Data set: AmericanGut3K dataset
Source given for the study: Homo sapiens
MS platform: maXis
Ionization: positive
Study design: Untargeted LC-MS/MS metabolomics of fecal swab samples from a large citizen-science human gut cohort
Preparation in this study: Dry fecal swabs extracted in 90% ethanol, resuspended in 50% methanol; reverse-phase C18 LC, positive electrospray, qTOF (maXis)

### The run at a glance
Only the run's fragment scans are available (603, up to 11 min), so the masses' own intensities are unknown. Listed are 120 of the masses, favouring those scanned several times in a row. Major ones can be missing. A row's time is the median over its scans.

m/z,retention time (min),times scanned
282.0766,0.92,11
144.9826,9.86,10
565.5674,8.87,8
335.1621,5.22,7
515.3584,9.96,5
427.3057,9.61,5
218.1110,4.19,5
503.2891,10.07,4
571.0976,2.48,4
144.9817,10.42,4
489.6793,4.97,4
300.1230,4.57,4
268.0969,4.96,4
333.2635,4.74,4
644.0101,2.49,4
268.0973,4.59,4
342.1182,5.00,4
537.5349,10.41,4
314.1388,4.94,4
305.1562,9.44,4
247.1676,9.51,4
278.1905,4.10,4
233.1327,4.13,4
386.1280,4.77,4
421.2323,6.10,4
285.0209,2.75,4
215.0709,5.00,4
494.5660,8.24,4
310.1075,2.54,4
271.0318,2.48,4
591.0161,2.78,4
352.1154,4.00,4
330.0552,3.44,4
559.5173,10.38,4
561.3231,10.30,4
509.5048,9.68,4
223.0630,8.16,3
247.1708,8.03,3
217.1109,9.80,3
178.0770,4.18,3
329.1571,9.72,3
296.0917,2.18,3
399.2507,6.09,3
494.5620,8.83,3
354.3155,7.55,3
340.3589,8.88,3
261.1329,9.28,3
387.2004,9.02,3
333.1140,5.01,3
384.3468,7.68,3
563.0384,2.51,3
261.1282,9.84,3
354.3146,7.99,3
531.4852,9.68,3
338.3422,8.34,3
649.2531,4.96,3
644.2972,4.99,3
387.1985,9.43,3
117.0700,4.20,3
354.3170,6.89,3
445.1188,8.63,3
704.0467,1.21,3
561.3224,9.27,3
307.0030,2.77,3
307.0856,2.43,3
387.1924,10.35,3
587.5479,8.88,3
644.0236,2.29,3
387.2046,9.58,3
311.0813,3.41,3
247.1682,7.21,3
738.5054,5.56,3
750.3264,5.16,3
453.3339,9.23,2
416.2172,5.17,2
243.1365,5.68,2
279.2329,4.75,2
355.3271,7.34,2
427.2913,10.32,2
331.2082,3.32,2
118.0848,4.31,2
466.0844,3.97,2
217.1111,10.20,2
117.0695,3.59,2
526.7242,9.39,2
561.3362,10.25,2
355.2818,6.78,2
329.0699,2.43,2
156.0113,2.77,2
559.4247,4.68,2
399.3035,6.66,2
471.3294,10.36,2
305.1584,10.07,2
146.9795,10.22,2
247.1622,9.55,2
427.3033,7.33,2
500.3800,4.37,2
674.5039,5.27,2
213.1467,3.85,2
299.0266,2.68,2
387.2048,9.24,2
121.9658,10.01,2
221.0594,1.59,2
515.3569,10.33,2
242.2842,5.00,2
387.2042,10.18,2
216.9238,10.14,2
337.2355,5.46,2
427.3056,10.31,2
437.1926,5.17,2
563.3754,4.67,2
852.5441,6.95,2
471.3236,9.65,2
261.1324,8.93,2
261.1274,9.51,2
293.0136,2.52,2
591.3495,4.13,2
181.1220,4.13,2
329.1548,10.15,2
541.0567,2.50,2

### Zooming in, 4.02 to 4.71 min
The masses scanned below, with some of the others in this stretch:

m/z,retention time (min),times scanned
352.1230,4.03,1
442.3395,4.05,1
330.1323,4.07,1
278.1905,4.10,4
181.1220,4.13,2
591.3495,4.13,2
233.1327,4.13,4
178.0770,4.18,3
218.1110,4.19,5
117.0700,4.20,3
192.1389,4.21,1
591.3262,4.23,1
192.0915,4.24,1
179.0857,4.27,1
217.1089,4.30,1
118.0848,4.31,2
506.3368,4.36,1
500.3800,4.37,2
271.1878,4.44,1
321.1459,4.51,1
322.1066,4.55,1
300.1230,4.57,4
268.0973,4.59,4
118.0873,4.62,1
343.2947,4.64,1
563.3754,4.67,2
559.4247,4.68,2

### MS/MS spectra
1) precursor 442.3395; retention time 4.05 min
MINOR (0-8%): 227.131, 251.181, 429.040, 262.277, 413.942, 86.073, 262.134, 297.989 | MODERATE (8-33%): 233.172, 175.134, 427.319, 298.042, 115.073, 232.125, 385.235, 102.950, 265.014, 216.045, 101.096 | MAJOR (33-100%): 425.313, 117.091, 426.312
Best ion formula, uncertain: C21H48NO8+. This scan alone may not settle the call.

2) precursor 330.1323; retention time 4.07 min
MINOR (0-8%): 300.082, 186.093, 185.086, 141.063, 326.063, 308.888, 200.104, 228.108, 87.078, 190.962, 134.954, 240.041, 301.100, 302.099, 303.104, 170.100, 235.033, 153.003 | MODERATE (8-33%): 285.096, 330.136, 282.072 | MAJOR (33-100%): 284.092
Best ion formula, uncertain: C18H20NO5+. This scan alone may not settle the call. Confidence 0.85.
Peaks:
  m/z 330.136 C18H20NO5+ (precursor)
  m/z 284.092 C16H14NO4+ (loss of C2H6O)

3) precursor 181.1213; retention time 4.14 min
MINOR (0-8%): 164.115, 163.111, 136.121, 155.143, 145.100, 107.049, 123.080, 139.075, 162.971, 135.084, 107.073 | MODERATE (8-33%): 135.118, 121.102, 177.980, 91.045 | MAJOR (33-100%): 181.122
Likely formula C11H16O2 ([M+H]+, ion C11H17O2+).

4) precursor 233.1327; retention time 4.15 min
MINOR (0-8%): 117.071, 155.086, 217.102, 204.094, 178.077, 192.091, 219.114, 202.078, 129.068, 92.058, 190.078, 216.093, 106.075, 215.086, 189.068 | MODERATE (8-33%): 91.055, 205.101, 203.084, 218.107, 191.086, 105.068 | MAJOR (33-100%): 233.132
Composition C18H17+; not identified further. This scan alone may not settle the call.

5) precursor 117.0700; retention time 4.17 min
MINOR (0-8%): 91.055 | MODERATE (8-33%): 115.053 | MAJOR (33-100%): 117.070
Composition C9H9+; not identified further.

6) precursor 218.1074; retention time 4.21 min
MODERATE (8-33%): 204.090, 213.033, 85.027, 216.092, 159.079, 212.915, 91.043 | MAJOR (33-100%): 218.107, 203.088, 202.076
Reads as metal adduct ion. Confidence 0.51.

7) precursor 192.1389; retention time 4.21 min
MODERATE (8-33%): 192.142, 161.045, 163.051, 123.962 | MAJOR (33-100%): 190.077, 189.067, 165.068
Best ion formula, uncertain: C12H18NO+. This scan alone may not settle the call.

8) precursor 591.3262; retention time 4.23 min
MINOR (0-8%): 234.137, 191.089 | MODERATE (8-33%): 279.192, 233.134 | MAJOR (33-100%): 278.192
Best ion formula, uncertain: C29H52O10P+. This scan alone may not settle the call. Much of the strong signal is not assigned to this ion.

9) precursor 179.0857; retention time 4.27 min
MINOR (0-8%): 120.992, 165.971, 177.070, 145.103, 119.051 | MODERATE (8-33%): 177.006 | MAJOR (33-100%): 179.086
Best ion formula, uncertain: C14H11+. This scan alone may not settle the call.

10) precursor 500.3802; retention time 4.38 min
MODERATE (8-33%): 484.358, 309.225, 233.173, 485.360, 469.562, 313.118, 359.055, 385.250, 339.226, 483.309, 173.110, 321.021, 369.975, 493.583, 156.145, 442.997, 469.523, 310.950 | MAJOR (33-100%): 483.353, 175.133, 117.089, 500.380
[M+NH4]+ of C24H50O9; a weak lead is PPG (8), CC(O)COC(C)COC(C)COC(C)COC(C)COC(C)COC(C)COC(C)CO or something close to it. Confidence 0.62.
Peaks:
  m/z 500.380 C24H54NO9+ (precursor)
  m/z 483.353 C24H51O9+ (loss of NH3)
  m/z 309.225 C15H33O6+
  m/z 175.133 C9H19O3+
Structure candidates for C24H50O9 [M+NH4]+, most likely first:
  0.45 PPG (8), CC(O)COC(C)COC(C)COC(C)COC(C)COC(C)COC(C)COC(C)CO
  0.55 not listed

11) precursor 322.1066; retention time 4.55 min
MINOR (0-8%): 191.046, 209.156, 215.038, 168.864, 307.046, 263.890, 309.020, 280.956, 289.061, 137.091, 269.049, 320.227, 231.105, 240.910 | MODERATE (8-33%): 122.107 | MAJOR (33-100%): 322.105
Composition C17H17NNaO4+; not identified further. This ion alone may not settle the call.

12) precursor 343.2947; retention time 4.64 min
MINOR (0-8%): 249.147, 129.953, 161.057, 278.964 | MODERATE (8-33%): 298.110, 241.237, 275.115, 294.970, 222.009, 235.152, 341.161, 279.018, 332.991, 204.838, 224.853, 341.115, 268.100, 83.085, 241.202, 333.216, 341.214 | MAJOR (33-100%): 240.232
Best ion formula, uncertain: C19H39N2O3+. Confidence 0.88. Class: Carboxylic acids and derivatives.
Peaks:
  m/z 240.232 C15H30NO+
  m/z 83.085 C6H11+

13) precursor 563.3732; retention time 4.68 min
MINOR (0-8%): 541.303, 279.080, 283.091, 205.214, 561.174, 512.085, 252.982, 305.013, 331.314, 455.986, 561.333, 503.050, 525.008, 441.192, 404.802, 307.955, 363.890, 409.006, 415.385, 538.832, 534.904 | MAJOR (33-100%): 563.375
Best ion formula, uncertain: C27H56NaO10+. This ion alone may not settle the call.

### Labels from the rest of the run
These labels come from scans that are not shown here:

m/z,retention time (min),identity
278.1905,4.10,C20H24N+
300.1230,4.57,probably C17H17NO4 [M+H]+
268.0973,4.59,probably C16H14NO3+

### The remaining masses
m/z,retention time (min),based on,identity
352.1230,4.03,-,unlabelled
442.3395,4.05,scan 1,tentatively C21H48NO8+
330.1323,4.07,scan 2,tentatively C18H20NO5+
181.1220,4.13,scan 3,probably C11H16O2 [M+H]+
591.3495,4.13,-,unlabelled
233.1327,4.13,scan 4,probably C18H17+
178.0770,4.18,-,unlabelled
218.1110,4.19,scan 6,probably a metal adduct ion
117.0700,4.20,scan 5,probably C9H9+
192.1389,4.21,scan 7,tentatively C12H18NO+
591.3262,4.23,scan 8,tentatively C29H52O10P+ (the spectrum may be mixed)
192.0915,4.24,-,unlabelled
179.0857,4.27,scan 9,tentatively C14H11+
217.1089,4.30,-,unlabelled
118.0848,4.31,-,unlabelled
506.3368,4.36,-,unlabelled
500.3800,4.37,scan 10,"tentatively PPG (8) or an isomer, C24H50O9 [M+NH4]+, usually a lab contaminant"
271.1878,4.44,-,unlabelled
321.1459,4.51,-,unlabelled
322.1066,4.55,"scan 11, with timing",probably [M+Na]+ of the molecule that gives 300.1230 (C17H17NO4)
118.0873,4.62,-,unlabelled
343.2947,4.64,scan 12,tentatively C19H39N2O3+
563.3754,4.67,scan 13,tentatively C27H56NaO10+
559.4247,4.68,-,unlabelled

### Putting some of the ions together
- At 4.57 min, 2 masses probably come from one molecule, C17H17NO4: 300.1230 [M+H]+ and 322.1066 [M+Na]+.